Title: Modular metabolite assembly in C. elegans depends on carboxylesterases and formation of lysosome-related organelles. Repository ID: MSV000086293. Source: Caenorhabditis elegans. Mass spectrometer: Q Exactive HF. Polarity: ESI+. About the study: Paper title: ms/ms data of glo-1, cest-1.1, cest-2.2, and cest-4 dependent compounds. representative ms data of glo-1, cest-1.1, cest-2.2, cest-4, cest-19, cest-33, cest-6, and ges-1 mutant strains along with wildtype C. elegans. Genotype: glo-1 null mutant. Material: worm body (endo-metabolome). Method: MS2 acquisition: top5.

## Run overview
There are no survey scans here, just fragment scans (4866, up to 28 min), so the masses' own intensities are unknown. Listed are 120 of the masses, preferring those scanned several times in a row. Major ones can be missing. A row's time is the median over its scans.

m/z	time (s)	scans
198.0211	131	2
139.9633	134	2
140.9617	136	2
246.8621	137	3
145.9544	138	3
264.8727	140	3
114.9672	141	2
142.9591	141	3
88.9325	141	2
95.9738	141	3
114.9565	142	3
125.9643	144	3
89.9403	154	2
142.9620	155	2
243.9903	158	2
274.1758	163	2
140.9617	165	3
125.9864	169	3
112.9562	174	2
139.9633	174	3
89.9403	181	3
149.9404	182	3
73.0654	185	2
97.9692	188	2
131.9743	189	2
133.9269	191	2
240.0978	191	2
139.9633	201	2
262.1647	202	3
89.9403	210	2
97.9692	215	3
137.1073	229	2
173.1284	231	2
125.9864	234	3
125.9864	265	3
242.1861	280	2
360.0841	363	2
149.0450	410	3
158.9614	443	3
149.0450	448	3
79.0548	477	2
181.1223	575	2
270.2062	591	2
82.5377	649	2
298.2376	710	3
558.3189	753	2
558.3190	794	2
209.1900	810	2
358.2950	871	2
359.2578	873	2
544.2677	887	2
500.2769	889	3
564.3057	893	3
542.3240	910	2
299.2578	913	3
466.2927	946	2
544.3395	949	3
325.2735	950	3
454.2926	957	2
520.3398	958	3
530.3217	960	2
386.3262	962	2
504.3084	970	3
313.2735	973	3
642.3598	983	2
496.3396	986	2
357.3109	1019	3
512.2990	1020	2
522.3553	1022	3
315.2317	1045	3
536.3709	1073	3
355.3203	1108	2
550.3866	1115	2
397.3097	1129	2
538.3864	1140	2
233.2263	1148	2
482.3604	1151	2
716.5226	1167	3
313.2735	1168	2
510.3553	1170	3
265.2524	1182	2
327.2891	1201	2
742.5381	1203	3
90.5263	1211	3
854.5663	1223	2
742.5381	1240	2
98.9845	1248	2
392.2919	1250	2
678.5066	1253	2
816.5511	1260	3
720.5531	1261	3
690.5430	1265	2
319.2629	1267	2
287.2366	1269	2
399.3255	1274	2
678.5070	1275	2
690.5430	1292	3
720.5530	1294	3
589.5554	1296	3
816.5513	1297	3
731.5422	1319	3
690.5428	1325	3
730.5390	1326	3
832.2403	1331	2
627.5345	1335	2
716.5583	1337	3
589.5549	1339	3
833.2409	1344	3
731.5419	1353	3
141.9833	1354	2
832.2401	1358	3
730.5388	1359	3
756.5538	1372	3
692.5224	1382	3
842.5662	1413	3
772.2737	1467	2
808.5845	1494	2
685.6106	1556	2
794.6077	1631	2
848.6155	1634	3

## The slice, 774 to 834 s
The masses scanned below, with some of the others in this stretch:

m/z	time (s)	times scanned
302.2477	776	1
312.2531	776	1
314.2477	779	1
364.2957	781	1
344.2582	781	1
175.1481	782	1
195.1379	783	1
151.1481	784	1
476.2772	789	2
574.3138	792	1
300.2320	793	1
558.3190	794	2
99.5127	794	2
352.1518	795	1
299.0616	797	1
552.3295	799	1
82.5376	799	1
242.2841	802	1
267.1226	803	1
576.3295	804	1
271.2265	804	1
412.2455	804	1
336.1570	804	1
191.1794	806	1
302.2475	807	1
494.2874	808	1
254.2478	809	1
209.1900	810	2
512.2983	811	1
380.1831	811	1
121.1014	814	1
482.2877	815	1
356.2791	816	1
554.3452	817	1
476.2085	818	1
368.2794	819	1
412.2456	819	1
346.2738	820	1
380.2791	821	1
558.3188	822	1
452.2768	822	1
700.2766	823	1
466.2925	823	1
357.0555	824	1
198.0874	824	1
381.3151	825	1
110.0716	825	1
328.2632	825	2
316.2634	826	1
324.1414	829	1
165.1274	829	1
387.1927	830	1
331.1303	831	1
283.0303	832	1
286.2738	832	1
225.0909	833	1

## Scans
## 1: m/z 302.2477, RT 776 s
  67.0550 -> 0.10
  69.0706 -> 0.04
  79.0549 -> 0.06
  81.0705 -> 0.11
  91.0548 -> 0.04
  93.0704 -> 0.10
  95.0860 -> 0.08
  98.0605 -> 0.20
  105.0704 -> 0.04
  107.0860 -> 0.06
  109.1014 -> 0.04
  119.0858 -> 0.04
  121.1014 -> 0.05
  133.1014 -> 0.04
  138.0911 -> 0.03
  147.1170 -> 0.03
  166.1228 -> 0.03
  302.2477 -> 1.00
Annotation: Composition C20H32NO+; not identified further.
Peak assignments: m/z 67.0550 C5H7+; m/z 69.0706 C5H9+; m/z 79.0549 C6H7+; m/z 81.0705 C6H9+; m/z 91.0548 C7H7+; m/z 93.0704 C7H9+; m/z 95.0860 C7H11+; m/z 98.0605 C5H8NO+; m/z 105.0704 C8H9+ (C12H23NO lost); m/z 107.0860 C8H11+ (C12H21NO lost); m/z 109.1014 C8H13+ (C12H19NO lost); m/z 119.0858 C9H11+ (C11H21NO lost); m/z 121.1014 C9H13+ (C11H19NO lost); m/z 133.1014 C10H13+ (C10H19NO lost); m/z 138.0911 C8H12NO+ (C12H20 lost); m/z 147.1170 C11H15+ (C9H17NO lost); m/z 166.1228 C10H16NO+ (C10H16 lost); m/z 302.2477 C20H32NO+ (precursor)

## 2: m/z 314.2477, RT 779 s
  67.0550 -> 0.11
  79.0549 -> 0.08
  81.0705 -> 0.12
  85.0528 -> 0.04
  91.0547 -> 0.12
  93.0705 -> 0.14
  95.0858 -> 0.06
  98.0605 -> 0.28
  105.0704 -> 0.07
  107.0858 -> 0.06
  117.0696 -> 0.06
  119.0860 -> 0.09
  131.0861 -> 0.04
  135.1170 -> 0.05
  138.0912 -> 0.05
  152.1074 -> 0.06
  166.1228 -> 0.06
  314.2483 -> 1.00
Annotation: Composition C21H32NO+; not identified further.
Peak assignments: m/z 67.0550 C5H7+; m/z 79.0549 C6H7+; m/z 81.0705 C6H9+; m/z 91.0547 C7H7+; m/z 93.0705 C7H9+; m/z 95.0858 C7H11+; m/z 98.0605 C5H8NO+; m/z 105.0704 C8H9+; m/z 107.0858 C8H11+; m/z 117.0696 C9H9+ (C12H23NO lost); m/z 119.0860 C9H11+ (C12H21NO lost); m/z 131.0861 C10H11+ (C11H21NO lost); m/z 135.1170 C10H15+ (C11H17NO lost); m/z 138.0912 C8H12NO+ (C13H20 lost); m/z 152.1074 C9H14NO+ (C12H18 lost); m/z 166.1228 C10H16NO+ (C11H16 lost); m/z 314.2483 C21H32NO+ (precursor)

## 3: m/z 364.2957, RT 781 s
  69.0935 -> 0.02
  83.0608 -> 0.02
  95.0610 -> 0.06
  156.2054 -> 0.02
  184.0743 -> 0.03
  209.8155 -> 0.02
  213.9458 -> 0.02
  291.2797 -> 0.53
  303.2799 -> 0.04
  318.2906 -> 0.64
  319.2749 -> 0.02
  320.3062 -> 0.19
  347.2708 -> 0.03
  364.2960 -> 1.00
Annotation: Composition C21H38N3O2+; not identified further.

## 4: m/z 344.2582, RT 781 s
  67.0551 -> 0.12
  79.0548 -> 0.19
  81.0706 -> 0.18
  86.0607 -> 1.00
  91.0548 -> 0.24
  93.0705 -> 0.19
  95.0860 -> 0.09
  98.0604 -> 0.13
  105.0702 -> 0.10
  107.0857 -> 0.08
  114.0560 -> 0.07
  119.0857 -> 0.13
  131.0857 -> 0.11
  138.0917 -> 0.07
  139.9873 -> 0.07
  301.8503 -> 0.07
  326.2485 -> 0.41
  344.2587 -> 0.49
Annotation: Composition C22H34NO2+; not identified further.
Peak assignments: m/z 67.0551 C5H7+; m/z 79.0548 C6H7+; m/z 81.0706 C6H9+; m/z 86.0607 C4H8NO+; m/z 91.0548 C7H7+; m/z 93.0705 C7H9+; m/z 95.0860 C7H11+; m/z 98.0604 C5H8NO+; m/z 105.0702 C8H9+; m/z 107.0857 C8H11+; m/z 114.0560 C5H8NO2+; m/z 119.0857 C9H11+; m/z 131.0857 C10H11+; m/z 138.0917 C8H12NO+; m/z 326.2485 C22H32NO+ (H2O lost); m/z 344.2587 C22H34NO2+ (precursor)

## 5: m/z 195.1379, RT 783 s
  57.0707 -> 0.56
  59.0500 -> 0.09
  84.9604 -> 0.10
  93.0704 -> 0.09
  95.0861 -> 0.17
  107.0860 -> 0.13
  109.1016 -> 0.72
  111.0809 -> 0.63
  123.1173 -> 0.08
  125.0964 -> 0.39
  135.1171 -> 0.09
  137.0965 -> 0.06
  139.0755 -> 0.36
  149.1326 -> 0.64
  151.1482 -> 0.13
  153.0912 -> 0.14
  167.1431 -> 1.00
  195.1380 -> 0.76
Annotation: Composition C12H19O2+; not identified further.
Peak assignments: m/z 57.0707 C4H9+ (C8H10O2 lost); m/z 59.0500 C3H7O+ (C9H12O lost); m/z 93.0704 C7H9+ (C5H10O2 lost); m/z 95.0861 C7H11+ (C5H8O2 lost); m/z 107.0860 C8H11+ (C4H8O2 lost); m/z 109.1016 C8H13+ (C4H6O2 lost); m/z 111.0809 C7H11O+ (C5H8O lost); m/z 123.1173 C9H15+ (C3H4O2 lost); m/z 125.0964 C8H13O+ (C4H6O lost); m/z 135.1171 C10H15+ (C2H4O2 lost); m/z 137.0965 C9H13O+ (C3H6O lost); m/z 139.0755 C8H11O2+ (C4H8 lost); m/z 149.1326 C11H17+ (CH2O2 lost); m/z 151.1482 C11H19+ (CO2 lost); m/z 153.0912 C9H13O2+ (C3H6 lost); m/z 167.1431 C11H19O+ (CO lost); m/z 195.1380 C12H19O2+ (precursor)

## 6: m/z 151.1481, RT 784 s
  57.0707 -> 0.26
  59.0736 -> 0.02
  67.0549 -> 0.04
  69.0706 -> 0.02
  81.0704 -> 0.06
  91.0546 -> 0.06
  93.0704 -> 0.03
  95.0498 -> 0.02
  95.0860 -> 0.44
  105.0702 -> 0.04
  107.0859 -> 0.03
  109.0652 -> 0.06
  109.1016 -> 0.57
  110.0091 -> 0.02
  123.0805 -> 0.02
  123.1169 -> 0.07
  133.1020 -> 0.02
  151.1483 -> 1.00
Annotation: Composition C11H19+; not identified further.
Peak assignments: m/z 57.0707 C4H9+ (C7H10 lost); m/z 67.0549 C5H7+ (C6H12 lost); m/z 81.0704 C6H9+ (C5H10 lost); m/z 93.0704 C7H9+ (C4H10 lost); m/z 95.0860 C7H11+ (C4H8 lost); m/z 107.0859 C8H11+ (C3H8 lost); m/z 109.1016 C8H13+ (C3H6 lost); m/z 123.1169 C9H15+ (C2H4 lost); m/z 151.1483 C11H19+ (precursor)

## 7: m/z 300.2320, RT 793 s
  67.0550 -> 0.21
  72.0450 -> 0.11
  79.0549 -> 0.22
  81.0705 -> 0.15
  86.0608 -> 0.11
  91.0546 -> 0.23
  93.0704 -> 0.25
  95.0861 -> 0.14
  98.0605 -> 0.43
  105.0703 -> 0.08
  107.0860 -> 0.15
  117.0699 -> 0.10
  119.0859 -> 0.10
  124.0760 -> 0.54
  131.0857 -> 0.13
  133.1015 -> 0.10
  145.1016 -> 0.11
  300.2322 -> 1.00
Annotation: Composition C20H30NO+; not identified further.
Peak assignments: m/z 67.0550 C5H7+; m/z 72.0450 C3H6NO+; m/z 79.0549 C6H7+; m/z 81.0705 C6H9+; m/z 86.0608 C4H8NO+; m/z 91.0546 C7H7+; m/z 93.0704 C7H9+; m/z 95.0861 C7H11+; m/z 98.0605 C5H8NO+; m/z 105.0703 C8H9+ (C12H21NO lost); m/z 107.0860 C8H11+ (C12H19NO lost); m/z 117.0699 C9H9+ (C11H21NO lost); m/z 119.0859 C9H11+ (C11H19NO lost); m/z 124.0760 C7H10NO+ (C13H20 lost); m/z 131.0857 C10H11+ (C10H19NO lost); m/z 133.1015 C10H13+ (C10H17NO lost); m/z 145.1016 C11H13+ (C9H17NO lost); m/z 300.2322 C20H30NO+ (precursor)

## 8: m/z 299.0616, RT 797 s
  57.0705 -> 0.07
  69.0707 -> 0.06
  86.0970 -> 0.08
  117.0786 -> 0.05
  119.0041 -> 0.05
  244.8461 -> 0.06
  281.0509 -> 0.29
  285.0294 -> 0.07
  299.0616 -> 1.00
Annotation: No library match. No confident formula. Low-mass fragments fit 86.0970 C5H12N+, 69.0707 C5H9+, 57.0705 C4H9+. Often a marker: 86.0970 (leucine or isoleucine immonium); isomers are possible.

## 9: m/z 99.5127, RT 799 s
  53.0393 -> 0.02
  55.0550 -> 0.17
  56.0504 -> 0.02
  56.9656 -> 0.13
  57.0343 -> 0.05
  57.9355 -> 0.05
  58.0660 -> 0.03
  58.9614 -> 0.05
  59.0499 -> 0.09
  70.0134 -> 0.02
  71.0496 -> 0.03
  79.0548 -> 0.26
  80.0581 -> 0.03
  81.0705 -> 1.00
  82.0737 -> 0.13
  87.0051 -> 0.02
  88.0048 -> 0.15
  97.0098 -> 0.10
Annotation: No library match. No confident formula.

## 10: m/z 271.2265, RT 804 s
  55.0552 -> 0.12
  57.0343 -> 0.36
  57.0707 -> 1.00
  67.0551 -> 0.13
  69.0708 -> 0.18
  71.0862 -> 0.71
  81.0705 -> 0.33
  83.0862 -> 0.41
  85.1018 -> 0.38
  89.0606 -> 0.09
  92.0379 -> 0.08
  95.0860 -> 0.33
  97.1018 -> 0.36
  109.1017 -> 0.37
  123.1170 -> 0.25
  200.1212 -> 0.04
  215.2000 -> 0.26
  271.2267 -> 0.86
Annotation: A weak lead: MG 13:0, C16H32O4, [M+H-H2O]+.
Peak assignments: m/z 55.0552 C4H7+; m/z 57.0343 C3H5O+; m/z 57.0707 C4H9+; m/z 67.0551 C5H7+; m/z 69.0708 C5H9+; m/z 71.0862 C5H11+; m/z 81.0705 C6H9+ (C10H22O3 lost); m/z 83.0862 C6H11+ (C10H20O3 lost); m/z 85.1018 C6H13+ (C10H18O3 lost); m/z 95.0860 C7H11+ (C9H20O3 lost); m/z 97.1018 C7H13+ (C9H18O3 lost); m/z 109.1017 C8H13+ (C8H18O3 lost); m/z 123.1170 C9H15+ (C7H16O3 lost); m/z 271.2267 C16H31O3+ (precursor)

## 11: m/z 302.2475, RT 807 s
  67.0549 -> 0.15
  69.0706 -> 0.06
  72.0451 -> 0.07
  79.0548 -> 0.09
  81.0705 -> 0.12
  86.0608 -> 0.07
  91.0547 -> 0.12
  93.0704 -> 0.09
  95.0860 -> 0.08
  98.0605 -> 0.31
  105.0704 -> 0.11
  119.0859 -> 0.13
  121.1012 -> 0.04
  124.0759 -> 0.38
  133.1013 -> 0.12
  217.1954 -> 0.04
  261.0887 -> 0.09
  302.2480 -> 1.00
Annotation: Composition C20H32NO+; not identified further.
Peak assignments: m/z 67.0549 C5H7+; m/z 69.0706 C5H9+; m/z 72.0451 C3H6NO+; m/z 79.0548 C6H7+; m/z 81.0705 C6H9+; m/z 86.0608 C4H8NO+; m/z 91.0547 C7H7+; m/z 93.0704 C7H9+; m/z 95.0860 C7H11+; m/z 98.0605 C5H8NO+; m/z 105.0704 C8H9+ (C12H23NO lost); m/z 119.0859 C9H11+ (C11H21NO lost); m/z 121.1012 C9H13+ (C11H19NO lost); m/z 124.0759 C7H10NO+ (C13H22 lost); m/z 133.1013 C10H13+ (C10H19NO lost); m/z 217.1954 C16H25+ (C4H7NO lost); m/z 302.2480 C20H32NO+ (precursor)

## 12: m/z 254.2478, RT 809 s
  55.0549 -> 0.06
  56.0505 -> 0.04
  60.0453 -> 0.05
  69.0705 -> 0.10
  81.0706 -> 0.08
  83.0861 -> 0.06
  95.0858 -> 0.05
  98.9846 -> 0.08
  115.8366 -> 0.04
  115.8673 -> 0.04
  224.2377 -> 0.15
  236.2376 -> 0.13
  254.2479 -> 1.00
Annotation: Composition C16H32NO+; not identified further.
Peak assignments: m/z 55.0549 C4H7+ (C12H25NO lost); m/z 56.0505 C3H6N+ (C13H26O lost); m/z 60.0453 C2H6NO+ (C14H26 lost); m/z 69.0705 C5H9+ (C11H23NO lost); m/z 81.0706 C6H9+ (C10H23NO lost); m/z 83.0861 C6H11+ (C10H21NO lost); m/z 95.0858 C7H11+ (C9H21NO lost); m/z 224.2377 C15H30N+ (CH2O lost); m/z 236.2376 C16H30N+ (H2O lost); m/z 254.2479 C16H32NO+ (precursor)

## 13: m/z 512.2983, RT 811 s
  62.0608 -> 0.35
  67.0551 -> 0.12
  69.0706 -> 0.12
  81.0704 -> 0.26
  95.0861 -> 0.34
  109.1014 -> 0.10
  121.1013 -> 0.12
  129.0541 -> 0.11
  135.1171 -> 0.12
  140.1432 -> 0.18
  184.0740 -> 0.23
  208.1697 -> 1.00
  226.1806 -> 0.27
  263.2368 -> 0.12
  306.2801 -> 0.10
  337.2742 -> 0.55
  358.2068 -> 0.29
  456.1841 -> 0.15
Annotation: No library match. No confident formula. Low-mass fragments fit 135.1171 C10H15+, 121.1013 C9H13+, 109.1014 C8H13+, 95.0861 C7H11+, 81.0704 C6H9+, 69.0706 C5H9+, 62.0608 C2H8NO+.

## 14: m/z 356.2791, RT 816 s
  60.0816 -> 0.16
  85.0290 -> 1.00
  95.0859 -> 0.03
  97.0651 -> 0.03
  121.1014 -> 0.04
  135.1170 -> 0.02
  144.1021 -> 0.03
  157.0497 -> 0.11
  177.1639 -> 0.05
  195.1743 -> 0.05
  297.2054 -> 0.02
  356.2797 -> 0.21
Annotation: CAR 13:1, C20H37NO4, [M+H]+; acylcarnitine by its class-specific fragments. The chain is known only by its carbons and double bonds.
Peak assignments: m/z 60.0816 C3H10N+; m/z 85.0290 C4H5O2+; m/z 121.1014 C9H13+; m/z 157.0497 C7H9O4+ (C13H29N lost); m/z 177.1639 C13H21+ (C7H17NO4 lost); m/z 195.1743 C13H23O+ (C7H15NO3 lost); m/z 356.2797 C20H38NO4+ (precursor)

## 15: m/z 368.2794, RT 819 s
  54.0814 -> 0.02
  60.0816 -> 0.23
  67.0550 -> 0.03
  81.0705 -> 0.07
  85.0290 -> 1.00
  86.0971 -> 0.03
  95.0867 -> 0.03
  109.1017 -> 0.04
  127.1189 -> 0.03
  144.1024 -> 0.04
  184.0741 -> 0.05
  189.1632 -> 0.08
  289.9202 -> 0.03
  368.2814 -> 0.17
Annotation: Composition C21H38NO4+; not identified further. Class: Fatty Acyls.
Peak assignments: m/z 60.0816 C3H10N+; m/z 81.0705 C6H9+; m/z 85.0290 C4H5O2+; m/z 144.1024 C7H14NO2+; m/z 368.2814 C21H38NO4+ (precursor)

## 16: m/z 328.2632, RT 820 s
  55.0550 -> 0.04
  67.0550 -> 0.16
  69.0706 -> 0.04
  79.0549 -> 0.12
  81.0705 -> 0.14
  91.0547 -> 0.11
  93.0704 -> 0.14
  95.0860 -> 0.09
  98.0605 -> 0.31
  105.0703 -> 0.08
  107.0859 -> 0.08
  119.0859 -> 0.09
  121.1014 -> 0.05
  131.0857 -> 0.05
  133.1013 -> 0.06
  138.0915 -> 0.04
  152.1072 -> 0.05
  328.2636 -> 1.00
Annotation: Ion formula probably C22H34NO+.
Peak assignments: m/z 55.0550 C4H7+; m/z 67.0550 C5H7+; m/z 69.0706 C5H9+; m/z 79.0549 C6H7+; m/z 81.0705 C6H9+; m/z 91.0547 C7H7+; m/z 93.0704 C7H9+; m/z 95.0860 C7H11+; m/z 98.0605 C5H8NO+; m/z 105.0703 C8H9+; m/z 107.0859 C8H11+; m/z 119.0859 C9H11+; m/z 121.1014 C9H13+; m/z 131.0857 C10H11+ (C12H23NO lost); m/z 133.1013 C10H13+ (C12H21NO lost); m/z 138.0915 C8H12NO+ (C14H22 lost); m/z 152.1072 C9H14NO+ (C13H20 lost); m/z 328.2636 C22H34NO+ (precursor)

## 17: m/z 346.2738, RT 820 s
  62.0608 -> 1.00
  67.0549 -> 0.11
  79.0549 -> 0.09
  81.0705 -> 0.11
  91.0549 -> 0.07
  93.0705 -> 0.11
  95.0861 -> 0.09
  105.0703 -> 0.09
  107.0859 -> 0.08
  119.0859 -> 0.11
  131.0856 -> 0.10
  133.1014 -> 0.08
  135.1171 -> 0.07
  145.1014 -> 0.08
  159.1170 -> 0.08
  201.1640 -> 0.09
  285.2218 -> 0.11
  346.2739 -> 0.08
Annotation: NAE 20:5, C22H35NO2, [M+H]+; N-acylethanolamine by its class-specific fragments.
Peak assignments: m/z 62.0608 C2H8NO+; m/z 67.0549 C5H7+; m/z 79.0549 C6H7+; m/z 81.0705 C6H9+; m/z 91.0549 C7H7+; m/z 93.0705 C7H9+; m/z 95.0861 C7H11+; m/z 105.0703 C8H9+; m/z 107.0859 C8H11+; m/z 119.0859 C9H11+; m/z 131.0856 C10H11+; m/z 133.1014 C10H13+; m/z 135.1171 C10H15+; m/z 145.1014 C11H13+; m/z 159.1170 C12H15+ (C10H21NO2 lost); m/z 201.1640 C15H21+ (C7H15NO2 lost); m/z 285.2218 C20H29O+ (C2H7NO lost); m/z 346.2739 C22H36NO2+ (precursor)

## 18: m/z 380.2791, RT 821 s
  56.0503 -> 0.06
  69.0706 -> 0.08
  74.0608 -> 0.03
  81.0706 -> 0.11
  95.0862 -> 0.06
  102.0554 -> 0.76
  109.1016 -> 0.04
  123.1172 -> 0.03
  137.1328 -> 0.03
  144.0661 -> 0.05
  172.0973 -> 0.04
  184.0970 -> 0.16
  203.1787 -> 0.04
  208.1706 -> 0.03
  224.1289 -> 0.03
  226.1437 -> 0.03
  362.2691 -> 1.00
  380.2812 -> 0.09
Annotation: Composition C22H38NO4+; not identified further.
Peak assignments: m/z 56.0503 C3H6N+; m/z 69.0706 C5H9+; m/z 81.0706 C6H9+; m/z 95.0862 C7H11+; m/z 102.0554 C4H8NO2+; m/z 144.0661 C6H10NO3+; m/z 184.0970 C9H14NO3+ (C13H24O lost); m/z 380.2812 C22H38NO4+ (precursor)

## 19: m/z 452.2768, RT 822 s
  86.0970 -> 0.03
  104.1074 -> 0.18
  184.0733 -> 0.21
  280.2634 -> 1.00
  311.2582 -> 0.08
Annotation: Composition C21H43NO7P+; not identified further.

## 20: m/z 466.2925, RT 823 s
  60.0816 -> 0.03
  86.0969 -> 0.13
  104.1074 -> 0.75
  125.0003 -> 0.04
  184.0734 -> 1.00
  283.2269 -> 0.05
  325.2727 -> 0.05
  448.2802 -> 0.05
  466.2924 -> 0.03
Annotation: Composition C22H45NO7P+; not identified further. Class: Glycerophospholipids.
Peak assignments: m/z 86.0969 C5H12N+; m/z 104.1074 C5H14NO+; m/z 184.0734 C5H15NO4P+; m/z 466.2924 C22H45NO7P+ (precursor)

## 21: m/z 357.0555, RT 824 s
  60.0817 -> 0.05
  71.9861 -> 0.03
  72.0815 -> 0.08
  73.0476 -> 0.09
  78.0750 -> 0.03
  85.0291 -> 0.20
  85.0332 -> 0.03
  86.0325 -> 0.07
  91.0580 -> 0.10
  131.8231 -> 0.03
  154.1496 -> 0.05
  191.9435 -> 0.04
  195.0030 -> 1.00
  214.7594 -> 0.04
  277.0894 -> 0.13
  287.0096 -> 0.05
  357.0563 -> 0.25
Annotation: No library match. No confident formula. Mass differences fit HPO3 to 277.0894, C6H10O5 to 195.0030. Low-mass fragments fit 85.0291 C4H5O2+, 72.0815 C4H10N+. Often a marker: 85.0291 (the acylcarnitine marker); isomers are possible.

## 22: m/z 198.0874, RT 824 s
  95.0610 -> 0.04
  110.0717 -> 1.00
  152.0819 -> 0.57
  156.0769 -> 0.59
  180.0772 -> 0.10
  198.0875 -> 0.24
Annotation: Putatively N-Acetylhistidine (C8H11N3O3, [M+H]+): CC(=O)NC(Cc1cnc[nH]1)C(=O)O. Class: Carboxylic acids and derivatives.
Peak assignments: m/z 95.0610 C5H7N2+ (C3H5NO3 lost); m/z 110.0717 C5H8N3+ histidine immonium; m/z 152.0819 C7H10N3O+ (CH2O2 lost); m/z 156.0769 C6H10N3O2+ (C2H2O lost); m/z 180.0772 C8H10N3O2+ (H2O lost); m/z 198.0875 C8H12N3O3+ (precursor)

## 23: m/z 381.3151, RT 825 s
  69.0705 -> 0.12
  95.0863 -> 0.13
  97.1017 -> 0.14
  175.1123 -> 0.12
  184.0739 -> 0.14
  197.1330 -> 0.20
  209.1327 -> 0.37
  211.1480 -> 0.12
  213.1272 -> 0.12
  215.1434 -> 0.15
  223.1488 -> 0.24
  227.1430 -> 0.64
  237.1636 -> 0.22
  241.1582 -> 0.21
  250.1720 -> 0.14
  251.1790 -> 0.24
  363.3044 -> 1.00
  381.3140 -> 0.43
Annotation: Composition C27H41O+; not identified further.

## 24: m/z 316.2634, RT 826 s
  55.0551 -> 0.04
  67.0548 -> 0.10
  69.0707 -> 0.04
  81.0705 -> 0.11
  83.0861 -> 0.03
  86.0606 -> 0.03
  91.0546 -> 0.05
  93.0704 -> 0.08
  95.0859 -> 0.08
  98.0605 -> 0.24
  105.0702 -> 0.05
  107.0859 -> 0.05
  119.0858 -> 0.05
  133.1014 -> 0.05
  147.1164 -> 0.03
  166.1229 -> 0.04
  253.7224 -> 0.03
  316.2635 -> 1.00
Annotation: Composition C21H34NO+; not identified further.
Peak assignments: m/z 55.0551 C4H7+; m/z 67.0548 C5H7+; m/z 69.0707 C5H9+; m/z 81.0705 C6H9+; m/z 83.0861 C6H11+; m/z 86.0606 C4H8NO+; m/z 91.0546 C7H7+; m/z 93.0704 C7H9+; m/z 95.0859 C7H11+; m/z 98.0605 C5H8NO+; m/z 105.0702 C8H9+; m/z 107.0859 C8H11+; m/z 119.0858 C9H11+ (C12H23NO lost); m/z 133.1014 C10H13+ (C11H21NO lost); m/z 166.1229 C10H16NO+ (C11H18 lost); m/z 316.2635 C21H34NO+ (precursor)

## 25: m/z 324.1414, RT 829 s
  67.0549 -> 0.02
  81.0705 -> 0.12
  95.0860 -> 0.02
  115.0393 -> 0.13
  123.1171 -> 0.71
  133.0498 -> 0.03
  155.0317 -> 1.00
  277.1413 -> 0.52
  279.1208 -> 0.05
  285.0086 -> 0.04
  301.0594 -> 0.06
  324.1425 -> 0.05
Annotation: C14H23NNaO6+; most likely C14H23NO6 as [M+Na]+. No structure assigned. Class: Fatty Acyls.
Peak assignments: m/z 81.0705 C6H9+; m/z 115.0393 C5H7O3+; m/z 123.1171 C9H15+; m/z 155.0317 C5H8NaO4+ (C9H15NO2 lost); m/z 279.1208 C13H20NaO5+ (CH3NO lost); m/z 324.1425 C14H23NNaO6+ (precursor)

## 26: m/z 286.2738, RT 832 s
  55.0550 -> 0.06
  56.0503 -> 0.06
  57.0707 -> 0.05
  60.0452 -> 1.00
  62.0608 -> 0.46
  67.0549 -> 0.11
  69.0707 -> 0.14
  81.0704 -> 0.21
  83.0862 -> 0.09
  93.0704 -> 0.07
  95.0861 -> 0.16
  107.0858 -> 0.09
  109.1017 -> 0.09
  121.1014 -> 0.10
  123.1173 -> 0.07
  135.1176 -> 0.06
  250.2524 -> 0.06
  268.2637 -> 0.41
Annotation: Fragments are those of a N-acylethanolamine. Mass fits NAE 15:0, C17H35NO2, as [M+H]+. The spectrum gives chain length, not branching or attachment site.
Peak assignments: m/z 55.0550 C4H7+; m/z 56.0503 C3H6N+; m/z 57.0707 C4H9+; m/z 60.0452 C2H6NO+; m/z 62.0608 C2H8NO+; m/z 67.0549 C5H7+; m/z 69.0707 C5H9+; m/z 81.0704 C6H9+; m/z 83.0862 C6H11+; m/z 93.0704 C7H9+; m/z 95.0861 C7H11+; m/z 107.0858 C8H11+; m/z 109.1017 C8H13+; m/z 121.1014 C9H13+; m/z 123.1173 C9H15+; m/z 135.1176 C10H15+; m/z 268.2637 C17H34NO+ (H2O lost)

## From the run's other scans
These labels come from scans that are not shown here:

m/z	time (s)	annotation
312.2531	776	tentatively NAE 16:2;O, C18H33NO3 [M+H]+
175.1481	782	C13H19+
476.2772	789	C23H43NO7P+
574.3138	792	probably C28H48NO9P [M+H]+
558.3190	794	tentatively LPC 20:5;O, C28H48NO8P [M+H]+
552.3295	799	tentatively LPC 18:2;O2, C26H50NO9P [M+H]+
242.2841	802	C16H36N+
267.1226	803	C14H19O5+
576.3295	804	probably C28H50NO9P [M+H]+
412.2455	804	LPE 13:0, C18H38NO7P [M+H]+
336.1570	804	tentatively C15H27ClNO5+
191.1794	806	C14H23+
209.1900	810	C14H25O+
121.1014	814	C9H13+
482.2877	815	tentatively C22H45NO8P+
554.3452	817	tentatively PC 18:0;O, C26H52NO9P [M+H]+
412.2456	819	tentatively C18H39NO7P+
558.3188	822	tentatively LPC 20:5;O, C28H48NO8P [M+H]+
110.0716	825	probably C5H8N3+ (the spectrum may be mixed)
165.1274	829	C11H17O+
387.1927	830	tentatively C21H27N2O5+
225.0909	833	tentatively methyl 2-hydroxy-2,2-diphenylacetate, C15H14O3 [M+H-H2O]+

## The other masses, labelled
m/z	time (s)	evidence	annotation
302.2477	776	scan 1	C20H32NO+
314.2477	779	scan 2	C21H32NO+
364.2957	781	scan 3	probably C21H38N3O2+
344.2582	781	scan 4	C22H34NO2+
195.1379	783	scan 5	C12H19O2+
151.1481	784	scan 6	C11H19+
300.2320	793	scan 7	C20H30NO+
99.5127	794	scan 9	no label
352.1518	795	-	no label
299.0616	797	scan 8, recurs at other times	no label (perhaps background, or a peak's tail)
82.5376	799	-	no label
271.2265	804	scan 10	tentatively MG 13:0, C16H32O4 [M+H-H2O]+, often an added standard
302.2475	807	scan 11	C20H32NO+
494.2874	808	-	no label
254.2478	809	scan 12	C16H32NO+
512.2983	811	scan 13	no label
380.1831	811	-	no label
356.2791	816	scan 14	CAR 13:1, C20H37NO4 [M+H]+
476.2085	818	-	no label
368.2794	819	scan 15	C21H38NO4+
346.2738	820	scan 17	NAE 20:5, C22H35NO2 [M+H]+
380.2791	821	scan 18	C22H38NO4+
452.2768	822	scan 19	probably C21H43NO7P+
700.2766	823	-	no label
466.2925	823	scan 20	C22H45NO7P+
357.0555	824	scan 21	no label
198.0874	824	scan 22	putatively N-Acetylhistidine, C8H11N3O3 [M+H]+
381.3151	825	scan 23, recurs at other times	probably C27H41O+ (perhaps background, or a peak's tail)
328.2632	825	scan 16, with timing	probably [M+H-H2O]+ of the molecule that gives 346.2738 (NAE 20:5)
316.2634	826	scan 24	C21H34NO+
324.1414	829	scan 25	probably C14H23NO6 [M+Na]+
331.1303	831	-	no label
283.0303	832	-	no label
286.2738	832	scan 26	NAE 15:0, C17H35NO2 [M+H]+

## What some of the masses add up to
- At 820 s, 2 masses probably come from one molecule, NAE 20:5 (C22H35NO2): 346.2738 [M+H]+ and 328.2632 [M+H-H2O]+.